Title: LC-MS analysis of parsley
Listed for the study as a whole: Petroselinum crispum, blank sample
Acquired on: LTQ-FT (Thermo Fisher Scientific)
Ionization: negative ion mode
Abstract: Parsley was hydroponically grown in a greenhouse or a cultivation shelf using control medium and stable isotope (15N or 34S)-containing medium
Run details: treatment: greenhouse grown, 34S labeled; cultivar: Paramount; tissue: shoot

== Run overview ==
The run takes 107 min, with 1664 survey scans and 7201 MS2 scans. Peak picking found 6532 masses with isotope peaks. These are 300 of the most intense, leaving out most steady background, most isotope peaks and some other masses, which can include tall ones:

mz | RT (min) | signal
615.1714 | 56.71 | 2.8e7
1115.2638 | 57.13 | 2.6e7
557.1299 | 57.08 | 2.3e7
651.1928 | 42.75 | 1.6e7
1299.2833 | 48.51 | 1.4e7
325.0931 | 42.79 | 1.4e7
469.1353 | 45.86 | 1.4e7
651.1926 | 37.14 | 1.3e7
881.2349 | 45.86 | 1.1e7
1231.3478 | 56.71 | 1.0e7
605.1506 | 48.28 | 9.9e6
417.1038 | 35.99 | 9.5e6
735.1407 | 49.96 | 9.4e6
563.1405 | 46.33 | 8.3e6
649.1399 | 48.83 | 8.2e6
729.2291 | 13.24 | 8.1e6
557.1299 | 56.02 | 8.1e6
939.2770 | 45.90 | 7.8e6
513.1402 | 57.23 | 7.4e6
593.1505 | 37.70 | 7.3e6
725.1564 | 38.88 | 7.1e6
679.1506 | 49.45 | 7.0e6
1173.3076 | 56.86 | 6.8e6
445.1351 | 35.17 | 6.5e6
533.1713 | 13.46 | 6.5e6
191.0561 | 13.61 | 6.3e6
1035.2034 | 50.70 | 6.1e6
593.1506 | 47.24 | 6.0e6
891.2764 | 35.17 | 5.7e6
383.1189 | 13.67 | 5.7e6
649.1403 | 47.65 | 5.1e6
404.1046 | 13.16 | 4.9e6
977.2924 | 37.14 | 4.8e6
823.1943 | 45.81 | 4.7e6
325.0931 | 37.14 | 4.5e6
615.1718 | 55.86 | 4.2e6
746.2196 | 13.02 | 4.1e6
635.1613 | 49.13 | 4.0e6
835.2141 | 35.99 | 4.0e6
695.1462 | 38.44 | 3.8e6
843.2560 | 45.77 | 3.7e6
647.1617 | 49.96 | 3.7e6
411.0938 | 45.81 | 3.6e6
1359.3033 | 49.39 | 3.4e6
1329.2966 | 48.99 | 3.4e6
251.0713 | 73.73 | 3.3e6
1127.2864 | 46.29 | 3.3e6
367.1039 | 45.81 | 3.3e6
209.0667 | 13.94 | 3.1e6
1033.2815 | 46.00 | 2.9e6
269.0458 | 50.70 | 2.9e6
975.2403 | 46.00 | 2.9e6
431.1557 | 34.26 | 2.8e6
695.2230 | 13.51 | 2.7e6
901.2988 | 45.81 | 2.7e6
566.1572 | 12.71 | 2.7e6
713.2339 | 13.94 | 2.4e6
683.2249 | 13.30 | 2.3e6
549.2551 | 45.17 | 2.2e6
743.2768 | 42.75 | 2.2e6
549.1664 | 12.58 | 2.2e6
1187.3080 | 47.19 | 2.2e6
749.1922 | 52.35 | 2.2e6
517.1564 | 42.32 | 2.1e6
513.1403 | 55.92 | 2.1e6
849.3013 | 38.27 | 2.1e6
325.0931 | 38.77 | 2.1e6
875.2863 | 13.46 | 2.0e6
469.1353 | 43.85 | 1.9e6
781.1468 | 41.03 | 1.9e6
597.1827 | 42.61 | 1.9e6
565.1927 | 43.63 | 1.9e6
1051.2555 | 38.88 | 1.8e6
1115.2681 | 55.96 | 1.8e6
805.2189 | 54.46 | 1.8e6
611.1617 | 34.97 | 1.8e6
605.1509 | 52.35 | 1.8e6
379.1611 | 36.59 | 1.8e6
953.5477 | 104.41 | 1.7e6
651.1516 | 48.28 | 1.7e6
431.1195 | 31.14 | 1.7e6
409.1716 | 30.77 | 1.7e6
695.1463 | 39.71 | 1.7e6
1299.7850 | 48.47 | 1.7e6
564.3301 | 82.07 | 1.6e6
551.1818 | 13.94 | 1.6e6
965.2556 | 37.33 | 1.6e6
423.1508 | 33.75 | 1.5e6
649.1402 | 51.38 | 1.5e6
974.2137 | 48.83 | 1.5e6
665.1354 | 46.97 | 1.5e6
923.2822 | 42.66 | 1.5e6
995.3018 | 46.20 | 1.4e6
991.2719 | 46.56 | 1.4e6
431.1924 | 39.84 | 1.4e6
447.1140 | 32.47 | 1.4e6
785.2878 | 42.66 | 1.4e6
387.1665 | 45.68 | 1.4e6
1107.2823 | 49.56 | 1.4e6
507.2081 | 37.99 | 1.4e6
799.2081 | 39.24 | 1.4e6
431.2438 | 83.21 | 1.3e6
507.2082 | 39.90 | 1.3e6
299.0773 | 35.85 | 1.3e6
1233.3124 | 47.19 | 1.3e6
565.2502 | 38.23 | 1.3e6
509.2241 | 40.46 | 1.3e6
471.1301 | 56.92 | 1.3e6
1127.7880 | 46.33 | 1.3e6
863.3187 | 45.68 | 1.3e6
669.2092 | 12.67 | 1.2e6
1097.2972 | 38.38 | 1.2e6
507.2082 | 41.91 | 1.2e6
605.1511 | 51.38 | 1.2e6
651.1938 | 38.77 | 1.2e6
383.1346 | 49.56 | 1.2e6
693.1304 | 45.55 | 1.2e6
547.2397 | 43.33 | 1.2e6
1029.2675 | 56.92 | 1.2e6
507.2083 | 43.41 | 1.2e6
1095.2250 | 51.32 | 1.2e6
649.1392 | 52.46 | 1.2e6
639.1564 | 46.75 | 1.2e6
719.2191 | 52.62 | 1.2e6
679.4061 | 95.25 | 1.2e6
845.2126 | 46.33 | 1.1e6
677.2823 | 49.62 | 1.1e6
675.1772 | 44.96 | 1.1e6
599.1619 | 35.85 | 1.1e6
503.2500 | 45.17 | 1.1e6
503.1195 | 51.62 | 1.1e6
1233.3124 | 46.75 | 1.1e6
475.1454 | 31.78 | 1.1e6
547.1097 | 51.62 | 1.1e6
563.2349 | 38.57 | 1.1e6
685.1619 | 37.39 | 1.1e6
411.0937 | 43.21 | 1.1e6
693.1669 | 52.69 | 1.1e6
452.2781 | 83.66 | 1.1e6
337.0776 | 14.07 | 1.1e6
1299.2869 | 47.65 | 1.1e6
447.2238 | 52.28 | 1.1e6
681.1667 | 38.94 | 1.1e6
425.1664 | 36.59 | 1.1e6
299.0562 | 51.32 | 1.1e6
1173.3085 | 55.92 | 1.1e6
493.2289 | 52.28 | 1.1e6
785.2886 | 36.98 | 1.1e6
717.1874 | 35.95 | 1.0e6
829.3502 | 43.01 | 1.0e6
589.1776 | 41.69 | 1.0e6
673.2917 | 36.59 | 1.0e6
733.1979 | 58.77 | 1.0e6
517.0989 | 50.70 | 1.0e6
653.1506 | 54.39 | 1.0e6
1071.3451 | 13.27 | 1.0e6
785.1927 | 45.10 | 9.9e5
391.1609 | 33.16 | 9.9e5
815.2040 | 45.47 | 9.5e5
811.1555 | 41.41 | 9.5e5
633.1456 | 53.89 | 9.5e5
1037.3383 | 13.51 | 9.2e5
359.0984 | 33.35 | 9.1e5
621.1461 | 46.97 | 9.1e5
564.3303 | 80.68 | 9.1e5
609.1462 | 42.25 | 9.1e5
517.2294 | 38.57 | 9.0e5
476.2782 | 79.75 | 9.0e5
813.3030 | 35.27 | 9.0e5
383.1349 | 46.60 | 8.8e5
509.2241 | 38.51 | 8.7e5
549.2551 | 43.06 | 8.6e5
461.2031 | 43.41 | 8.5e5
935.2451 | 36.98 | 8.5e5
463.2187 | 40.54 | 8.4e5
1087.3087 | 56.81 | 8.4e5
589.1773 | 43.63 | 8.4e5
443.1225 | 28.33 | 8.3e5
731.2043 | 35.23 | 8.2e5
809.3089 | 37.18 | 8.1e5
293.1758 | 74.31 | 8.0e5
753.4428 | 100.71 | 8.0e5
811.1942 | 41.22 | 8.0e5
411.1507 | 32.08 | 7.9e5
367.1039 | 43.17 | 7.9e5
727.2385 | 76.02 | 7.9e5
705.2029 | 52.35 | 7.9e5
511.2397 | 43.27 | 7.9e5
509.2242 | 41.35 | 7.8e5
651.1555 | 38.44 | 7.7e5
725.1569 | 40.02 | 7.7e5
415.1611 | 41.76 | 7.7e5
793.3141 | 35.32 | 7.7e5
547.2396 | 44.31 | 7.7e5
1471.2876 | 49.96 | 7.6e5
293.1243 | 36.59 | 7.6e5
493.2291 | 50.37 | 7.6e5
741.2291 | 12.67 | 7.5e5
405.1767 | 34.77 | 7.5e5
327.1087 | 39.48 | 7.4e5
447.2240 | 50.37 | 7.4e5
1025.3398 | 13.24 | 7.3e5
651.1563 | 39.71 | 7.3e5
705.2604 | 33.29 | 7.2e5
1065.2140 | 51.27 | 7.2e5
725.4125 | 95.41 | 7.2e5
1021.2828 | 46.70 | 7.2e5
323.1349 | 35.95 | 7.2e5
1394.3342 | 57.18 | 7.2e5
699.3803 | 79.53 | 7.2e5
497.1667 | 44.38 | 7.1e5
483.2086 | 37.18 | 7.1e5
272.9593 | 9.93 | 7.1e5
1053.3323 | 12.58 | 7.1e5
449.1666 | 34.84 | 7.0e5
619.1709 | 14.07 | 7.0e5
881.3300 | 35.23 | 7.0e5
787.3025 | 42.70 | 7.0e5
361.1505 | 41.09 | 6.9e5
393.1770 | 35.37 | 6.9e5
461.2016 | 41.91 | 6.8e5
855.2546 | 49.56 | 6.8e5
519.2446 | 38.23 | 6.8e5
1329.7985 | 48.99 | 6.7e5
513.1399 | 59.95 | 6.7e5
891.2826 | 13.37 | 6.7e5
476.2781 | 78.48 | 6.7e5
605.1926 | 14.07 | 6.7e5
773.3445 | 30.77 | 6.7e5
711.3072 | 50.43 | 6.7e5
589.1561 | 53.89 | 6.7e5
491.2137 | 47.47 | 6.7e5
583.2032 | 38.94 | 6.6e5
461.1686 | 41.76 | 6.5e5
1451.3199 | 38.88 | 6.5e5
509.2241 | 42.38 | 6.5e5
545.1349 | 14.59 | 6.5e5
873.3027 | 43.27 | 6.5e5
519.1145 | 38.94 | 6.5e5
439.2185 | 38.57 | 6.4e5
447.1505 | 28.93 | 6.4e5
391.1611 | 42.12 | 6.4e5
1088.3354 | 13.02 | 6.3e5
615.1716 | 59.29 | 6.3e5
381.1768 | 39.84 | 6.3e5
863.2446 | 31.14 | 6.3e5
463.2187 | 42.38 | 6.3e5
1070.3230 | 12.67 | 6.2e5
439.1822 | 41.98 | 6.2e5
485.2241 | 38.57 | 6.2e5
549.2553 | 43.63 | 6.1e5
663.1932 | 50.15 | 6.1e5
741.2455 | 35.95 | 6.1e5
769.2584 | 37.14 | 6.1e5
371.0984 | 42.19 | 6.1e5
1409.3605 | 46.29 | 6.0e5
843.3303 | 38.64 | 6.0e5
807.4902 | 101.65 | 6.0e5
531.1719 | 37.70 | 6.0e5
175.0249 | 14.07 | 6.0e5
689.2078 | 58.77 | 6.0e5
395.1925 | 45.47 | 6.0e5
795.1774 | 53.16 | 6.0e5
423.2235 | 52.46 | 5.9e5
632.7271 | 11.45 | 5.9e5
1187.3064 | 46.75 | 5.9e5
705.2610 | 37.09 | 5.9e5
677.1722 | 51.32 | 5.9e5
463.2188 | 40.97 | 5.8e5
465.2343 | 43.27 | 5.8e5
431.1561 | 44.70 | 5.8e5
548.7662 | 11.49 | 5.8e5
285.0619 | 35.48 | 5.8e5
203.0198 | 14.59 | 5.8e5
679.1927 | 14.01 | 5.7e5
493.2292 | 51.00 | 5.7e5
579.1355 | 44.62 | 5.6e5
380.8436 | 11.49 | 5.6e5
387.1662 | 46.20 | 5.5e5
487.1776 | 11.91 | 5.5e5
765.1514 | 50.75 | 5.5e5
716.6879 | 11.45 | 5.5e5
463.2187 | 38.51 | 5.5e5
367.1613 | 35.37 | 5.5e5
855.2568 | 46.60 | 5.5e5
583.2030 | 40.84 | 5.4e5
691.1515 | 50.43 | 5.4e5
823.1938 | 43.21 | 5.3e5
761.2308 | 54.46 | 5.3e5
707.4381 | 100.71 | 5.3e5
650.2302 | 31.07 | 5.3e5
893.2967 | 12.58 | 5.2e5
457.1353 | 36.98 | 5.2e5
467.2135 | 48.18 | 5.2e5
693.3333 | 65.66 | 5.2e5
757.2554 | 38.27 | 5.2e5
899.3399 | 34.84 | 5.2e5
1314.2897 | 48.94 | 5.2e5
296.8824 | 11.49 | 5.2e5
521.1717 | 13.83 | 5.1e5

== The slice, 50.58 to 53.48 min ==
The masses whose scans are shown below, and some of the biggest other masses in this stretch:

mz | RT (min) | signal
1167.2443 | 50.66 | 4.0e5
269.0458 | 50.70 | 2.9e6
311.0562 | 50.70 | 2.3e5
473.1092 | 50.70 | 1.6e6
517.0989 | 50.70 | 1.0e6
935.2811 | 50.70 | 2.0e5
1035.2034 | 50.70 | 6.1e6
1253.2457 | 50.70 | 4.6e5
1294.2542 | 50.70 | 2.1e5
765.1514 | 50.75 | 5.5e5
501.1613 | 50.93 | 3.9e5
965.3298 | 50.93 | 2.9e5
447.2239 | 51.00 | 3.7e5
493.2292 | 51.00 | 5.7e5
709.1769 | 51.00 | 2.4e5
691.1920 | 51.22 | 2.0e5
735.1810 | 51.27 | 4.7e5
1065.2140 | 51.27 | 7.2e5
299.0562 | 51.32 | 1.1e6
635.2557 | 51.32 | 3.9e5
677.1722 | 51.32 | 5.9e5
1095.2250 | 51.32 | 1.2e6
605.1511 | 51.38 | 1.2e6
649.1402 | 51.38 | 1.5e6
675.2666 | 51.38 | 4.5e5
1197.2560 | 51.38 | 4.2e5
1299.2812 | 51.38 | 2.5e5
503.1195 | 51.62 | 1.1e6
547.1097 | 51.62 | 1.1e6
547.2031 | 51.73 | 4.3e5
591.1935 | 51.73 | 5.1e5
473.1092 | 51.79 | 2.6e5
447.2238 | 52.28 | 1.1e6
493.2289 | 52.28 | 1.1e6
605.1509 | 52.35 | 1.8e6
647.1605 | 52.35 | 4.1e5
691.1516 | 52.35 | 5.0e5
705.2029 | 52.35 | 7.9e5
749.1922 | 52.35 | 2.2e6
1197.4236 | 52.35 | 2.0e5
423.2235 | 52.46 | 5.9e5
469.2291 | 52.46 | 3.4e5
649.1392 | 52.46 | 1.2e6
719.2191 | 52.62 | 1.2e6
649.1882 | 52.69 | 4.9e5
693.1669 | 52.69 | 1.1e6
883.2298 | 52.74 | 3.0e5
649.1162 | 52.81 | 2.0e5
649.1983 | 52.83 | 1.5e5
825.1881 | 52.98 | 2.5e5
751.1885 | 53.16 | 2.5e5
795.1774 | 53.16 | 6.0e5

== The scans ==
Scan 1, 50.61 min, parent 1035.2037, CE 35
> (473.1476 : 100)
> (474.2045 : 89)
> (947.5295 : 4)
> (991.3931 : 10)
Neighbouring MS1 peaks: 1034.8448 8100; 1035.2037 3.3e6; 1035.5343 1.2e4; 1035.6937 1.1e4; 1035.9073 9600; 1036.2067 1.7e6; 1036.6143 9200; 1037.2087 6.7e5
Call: Ion formula probably C48H43O26-.
Peak formulas, by exact mass: 474.2045 C29H30O6-•; 473.1476 C24H25O10-

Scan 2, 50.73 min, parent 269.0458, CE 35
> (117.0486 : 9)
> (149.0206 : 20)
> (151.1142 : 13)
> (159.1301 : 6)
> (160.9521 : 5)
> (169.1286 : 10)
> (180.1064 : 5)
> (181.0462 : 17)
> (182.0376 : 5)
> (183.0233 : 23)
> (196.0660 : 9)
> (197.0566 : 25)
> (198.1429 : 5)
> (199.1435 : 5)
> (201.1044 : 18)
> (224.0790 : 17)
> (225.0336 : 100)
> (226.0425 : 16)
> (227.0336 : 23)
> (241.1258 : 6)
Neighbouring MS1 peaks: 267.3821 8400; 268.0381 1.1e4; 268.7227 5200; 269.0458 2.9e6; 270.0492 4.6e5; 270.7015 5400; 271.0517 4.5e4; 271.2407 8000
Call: Ion formula probably C15H9O5-.

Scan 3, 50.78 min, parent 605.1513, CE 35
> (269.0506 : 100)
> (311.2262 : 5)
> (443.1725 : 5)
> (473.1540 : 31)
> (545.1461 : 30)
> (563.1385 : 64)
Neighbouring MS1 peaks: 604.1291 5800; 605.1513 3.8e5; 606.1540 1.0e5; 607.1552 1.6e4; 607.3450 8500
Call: Likely formula C28H30O15 ([M-H]-, ion C28H29O15-).
Structure candidates for C28H30O15 [M-H]-, most likely first: 6''-Acetylapiin, CC(=O)OCC1OC(Oc2cc(O)c3c(=O)cc(-c4ccc(O)cc4)oc3c2)C(OC2OCC(O)(CO)C2O)C(O)C1O 0.07; CC(=O)OC1C(Oc2cc(O)c3c(=O)cc(-c4ccc(O)cc4)oc3c2)OC(COC2OCC(O)(CO)C2O)C(O)C1O 0.05; not listed 0.88
Peak formulas, by exact mass: 563.1385 C26H27O14- (loss of C2H2O); 443.1725 C24H27O8-; 269.0506 C8H13O10-

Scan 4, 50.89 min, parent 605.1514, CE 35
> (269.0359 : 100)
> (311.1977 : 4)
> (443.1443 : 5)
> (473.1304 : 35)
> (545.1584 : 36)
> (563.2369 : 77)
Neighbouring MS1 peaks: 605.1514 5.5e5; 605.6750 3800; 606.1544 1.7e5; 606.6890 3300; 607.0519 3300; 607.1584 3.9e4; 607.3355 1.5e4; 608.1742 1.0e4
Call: Ion formula probably C28H29O15-. This scan alone may not settle the call. Much of the strong signal is not assigned to this ion.

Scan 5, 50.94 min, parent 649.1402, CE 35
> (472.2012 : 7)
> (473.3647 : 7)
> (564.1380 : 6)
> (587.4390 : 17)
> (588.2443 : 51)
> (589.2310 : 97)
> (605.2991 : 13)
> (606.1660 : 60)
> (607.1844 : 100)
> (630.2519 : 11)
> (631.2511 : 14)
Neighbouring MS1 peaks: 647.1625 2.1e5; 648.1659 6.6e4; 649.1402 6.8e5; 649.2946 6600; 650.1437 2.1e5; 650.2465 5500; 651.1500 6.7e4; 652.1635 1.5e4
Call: Ion formula probably C29H29O17-. Much of the strong signal is not assigned to this ion.

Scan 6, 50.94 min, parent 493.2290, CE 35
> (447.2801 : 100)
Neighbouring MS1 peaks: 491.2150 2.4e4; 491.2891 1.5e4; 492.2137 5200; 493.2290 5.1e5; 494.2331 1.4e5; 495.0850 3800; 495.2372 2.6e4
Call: Ion formula probably C22H37O12-. This ion alone may not settle the call. Much of the strong signal is not assigned to this ion.

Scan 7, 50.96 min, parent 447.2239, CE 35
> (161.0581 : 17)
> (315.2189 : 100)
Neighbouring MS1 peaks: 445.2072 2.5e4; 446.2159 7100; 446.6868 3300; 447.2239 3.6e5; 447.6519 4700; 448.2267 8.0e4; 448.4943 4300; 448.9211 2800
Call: Ion formula probably C21H35O10-. This scan alone may not settle the call.
Structure candidates for C21H36O10 [M-H]-, most likely first: Linalyl beta-vicianoside, C=CC(C)(CCC=C(C)C)OC1OC(COC2OCC(O)C(O)C2O)C(O)C(O)C1O 0.17; CC1(C)C2CCC(COC3OC(COC4OCC(O)(CO)C4O)C(O)C(O)C3O)C1C2 0.05; CC1(C)C2CCC1(C)C(OC1OC(COC3OCC(O)(CO)C3O)C(O)C(O)C1O)C2 0.03; not listed 0.75
Peak formulas, by exact mass: 315.2189 C17H31O5-

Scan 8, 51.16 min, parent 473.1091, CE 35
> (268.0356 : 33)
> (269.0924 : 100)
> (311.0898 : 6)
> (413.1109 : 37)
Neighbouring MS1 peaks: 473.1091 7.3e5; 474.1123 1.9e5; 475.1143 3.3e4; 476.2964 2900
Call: Unassigned.

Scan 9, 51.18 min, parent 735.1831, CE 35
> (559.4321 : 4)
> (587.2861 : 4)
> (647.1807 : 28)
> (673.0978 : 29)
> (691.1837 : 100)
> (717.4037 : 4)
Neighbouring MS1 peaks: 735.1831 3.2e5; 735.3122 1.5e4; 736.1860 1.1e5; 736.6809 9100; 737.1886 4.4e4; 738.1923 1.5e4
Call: Formula candidates: C39H31N2O13-, score 0.25.

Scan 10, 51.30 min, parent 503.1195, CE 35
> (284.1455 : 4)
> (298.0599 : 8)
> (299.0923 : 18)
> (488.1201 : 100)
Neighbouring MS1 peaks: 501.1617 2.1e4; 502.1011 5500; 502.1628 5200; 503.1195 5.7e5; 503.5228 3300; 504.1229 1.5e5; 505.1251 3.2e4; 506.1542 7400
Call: Ion formula probably C24H23O12-. This scan alone may not settle the call. Much of the strong signal is not assigned to this ion.

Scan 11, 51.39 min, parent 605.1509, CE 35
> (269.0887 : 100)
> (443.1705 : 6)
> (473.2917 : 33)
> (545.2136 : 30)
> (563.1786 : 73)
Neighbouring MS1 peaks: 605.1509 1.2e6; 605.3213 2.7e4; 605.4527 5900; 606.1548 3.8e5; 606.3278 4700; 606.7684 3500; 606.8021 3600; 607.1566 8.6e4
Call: Ion formula probably C28H29O15-. This scan alone may not settle the call. Much of the strong signal is not assigned to this ion.

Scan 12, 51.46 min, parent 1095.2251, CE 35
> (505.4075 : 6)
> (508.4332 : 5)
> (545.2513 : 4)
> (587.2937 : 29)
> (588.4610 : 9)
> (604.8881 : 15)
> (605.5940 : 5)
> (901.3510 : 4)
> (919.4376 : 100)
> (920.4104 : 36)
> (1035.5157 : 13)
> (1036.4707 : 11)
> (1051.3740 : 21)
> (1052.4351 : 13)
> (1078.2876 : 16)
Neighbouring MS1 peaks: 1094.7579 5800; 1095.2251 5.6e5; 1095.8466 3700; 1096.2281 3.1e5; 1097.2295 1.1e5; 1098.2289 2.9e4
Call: Ion formula probably C50H47O28-. Much of the strong signal is not assigned to this ion.

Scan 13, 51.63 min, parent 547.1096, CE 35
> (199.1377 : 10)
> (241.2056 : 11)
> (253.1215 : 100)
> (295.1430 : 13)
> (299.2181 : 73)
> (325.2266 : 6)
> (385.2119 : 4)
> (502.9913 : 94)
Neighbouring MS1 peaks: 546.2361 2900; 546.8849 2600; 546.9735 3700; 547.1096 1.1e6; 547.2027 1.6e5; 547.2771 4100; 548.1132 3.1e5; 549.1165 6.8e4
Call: Ion formula probably C25H23O14-. This scan alone may not settle the call. Much of the strong signal is not assigned to this ion.

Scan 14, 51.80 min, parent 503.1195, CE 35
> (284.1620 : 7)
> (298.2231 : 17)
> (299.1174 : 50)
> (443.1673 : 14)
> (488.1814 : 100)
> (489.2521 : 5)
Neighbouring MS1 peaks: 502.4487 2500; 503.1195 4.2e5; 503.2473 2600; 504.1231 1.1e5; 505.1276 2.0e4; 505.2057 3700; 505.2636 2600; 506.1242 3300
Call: Ion formula probably C24H23O12-. May be an in-source fragment. Much of the strong signal is not assigned to this ion.

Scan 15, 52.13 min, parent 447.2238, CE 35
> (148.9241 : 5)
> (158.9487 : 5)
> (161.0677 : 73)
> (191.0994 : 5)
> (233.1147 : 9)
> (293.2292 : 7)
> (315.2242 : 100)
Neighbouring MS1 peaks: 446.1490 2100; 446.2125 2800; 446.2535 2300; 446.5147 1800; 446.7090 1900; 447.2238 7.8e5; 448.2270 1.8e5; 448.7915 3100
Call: Ion formula probably C21H35O10-. This ion alone may not settle the call. Much of the strong signal is not assigned to this ion.

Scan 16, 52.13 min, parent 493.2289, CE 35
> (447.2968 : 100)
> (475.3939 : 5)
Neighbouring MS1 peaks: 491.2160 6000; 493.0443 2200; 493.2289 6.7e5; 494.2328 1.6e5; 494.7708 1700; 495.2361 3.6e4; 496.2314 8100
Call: Ion formula probably C22H37O12-. This ion alone may not settle the call. Much of the strong signal is not assigned to this ion.

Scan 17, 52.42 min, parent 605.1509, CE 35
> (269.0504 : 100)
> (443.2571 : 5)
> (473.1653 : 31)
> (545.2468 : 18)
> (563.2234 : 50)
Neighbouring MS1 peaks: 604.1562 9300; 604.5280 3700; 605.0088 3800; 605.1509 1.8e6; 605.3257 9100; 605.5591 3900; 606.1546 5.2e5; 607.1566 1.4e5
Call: Ion formula probably C28H29O15-. This scan alone may not settle the call.
Peak formulas, by exact mass: 269.0504 C8H13O10-

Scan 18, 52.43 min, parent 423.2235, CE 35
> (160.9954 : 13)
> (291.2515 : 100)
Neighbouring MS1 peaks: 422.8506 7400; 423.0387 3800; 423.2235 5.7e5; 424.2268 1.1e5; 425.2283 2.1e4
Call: Ion formula C19H35O10-; adduct and structure open. This scan alone may not settle the call.

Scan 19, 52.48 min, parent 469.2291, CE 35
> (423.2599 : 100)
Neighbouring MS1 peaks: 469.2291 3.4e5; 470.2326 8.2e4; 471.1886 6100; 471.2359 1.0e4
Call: Ion formula C20H37O12-; adduct and structure open. This ion alone may not settle the call. Much of the strong signal is not assigned to this ion.

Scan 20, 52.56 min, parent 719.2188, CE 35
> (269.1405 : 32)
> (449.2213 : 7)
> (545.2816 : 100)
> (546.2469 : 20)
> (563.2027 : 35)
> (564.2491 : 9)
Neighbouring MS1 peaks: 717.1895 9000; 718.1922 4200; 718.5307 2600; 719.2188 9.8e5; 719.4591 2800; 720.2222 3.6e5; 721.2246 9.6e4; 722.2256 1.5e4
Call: Formula candidates: C26H45N2O17P2-, score 0.22.

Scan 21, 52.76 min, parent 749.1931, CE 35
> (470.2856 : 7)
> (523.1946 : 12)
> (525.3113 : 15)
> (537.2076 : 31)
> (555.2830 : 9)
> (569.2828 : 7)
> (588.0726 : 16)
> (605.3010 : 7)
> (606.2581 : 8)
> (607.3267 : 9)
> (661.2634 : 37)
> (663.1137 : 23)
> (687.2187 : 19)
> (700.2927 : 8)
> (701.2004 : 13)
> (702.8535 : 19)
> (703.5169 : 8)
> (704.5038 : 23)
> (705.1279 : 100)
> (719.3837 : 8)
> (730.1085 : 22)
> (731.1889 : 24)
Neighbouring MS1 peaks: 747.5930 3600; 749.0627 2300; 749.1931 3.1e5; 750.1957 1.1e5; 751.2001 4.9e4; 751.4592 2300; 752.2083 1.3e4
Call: Ion formula probably C34H37O19-.

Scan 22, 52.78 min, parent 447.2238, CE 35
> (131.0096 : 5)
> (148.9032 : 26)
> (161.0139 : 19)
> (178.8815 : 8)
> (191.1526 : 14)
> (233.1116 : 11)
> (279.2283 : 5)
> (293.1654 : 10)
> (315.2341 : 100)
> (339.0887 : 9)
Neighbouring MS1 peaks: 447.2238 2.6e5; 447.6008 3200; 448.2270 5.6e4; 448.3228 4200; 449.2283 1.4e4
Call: Ion formula probably C21H35O10-. This scan alone may not settle the call. Much of the strong signal is not assigned to this ion.

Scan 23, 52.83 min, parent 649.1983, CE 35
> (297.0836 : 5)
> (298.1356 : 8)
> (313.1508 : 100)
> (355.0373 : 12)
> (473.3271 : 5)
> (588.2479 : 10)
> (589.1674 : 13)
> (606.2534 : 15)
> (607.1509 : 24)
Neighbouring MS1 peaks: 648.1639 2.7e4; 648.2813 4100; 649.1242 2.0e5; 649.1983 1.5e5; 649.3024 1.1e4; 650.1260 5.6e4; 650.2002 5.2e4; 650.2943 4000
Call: Formula candidates: C38H31F2N2O4S-, score 0.32. The spectrum may be mixed.

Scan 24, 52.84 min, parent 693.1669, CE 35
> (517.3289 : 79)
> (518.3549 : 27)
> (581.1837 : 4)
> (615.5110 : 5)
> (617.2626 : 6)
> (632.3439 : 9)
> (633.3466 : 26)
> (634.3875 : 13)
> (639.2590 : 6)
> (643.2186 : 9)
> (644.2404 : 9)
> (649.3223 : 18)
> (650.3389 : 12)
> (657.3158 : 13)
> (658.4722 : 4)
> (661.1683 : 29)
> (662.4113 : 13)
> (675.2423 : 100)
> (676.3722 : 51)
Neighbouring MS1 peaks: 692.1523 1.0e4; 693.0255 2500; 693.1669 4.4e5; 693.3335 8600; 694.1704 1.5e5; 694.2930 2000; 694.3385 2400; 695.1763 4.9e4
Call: Ion formula probably C31H33O18-. Much of the strong signal is not assigned to this ion.

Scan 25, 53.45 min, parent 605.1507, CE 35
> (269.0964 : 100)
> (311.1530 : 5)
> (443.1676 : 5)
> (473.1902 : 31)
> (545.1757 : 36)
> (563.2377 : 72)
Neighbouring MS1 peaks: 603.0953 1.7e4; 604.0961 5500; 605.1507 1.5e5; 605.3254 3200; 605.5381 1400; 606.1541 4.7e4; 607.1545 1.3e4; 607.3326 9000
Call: Ion formula probably C28H29O15-. This scan alone may not settle the call. Much of the strong signal is not assigned to this ion.

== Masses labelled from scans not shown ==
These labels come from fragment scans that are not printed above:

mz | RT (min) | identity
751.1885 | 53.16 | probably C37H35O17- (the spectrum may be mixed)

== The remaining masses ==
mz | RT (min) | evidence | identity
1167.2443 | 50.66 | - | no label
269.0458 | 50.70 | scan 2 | tentatively C15H9O5-
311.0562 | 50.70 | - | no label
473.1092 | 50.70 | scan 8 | no label
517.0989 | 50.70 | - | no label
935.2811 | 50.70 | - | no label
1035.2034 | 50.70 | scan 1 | tentatively C48H43O26-
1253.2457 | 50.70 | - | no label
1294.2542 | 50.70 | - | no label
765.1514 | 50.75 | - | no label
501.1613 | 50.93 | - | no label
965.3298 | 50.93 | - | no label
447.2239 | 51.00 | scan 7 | tentatively C21H35O10-
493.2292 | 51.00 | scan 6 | tentatively C22H37O12- (the spectrum may be mixed)
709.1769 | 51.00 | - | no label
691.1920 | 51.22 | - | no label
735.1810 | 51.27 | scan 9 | no label
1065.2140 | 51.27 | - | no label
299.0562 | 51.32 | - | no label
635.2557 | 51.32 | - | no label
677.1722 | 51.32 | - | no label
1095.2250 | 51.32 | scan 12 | tentatively C50H47O28- (the spectrum may be mixed)
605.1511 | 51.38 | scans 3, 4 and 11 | probably C28H30O15 [M-H]-
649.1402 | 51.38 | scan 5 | tentatively C29H29O17- (the spectrum may be mixed)
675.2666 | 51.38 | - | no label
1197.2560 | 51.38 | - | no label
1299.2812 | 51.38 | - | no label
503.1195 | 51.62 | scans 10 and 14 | tentatively C24H23O12- (the spectrum may be mixed)
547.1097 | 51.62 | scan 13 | tentatively C25H23O14- (the spectrum may be mixed)
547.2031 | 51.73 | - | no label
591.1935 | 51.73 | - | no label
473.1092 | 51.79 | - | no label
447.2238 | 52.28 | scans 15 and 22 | tentatively C21H35O10- (the spectrum may be mixed)
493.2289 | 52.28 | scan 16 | tentatively C22H37O12- (the spectrum may be mixed)
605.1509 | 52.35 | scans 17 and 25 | tentatively C28H29O15-
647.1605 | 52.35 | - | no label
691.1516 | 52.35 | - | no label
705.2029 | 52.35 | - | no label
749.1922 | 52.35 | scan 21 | tentatively C34H37O19-
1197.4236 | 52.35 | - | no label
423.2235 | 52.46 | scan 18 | probably C19H35O10-
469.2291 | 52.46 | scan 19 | probably C20H37O12- (the spectrum may be mixed)
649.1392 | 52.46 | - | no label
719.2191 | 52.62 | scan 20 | no label
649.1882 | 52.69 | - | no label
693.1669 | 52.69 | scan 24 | tentatively C31H33O18- (the spectrum may be mixed)
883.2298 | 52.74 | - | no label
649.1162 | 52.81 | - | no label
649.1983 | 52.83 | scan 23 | no label
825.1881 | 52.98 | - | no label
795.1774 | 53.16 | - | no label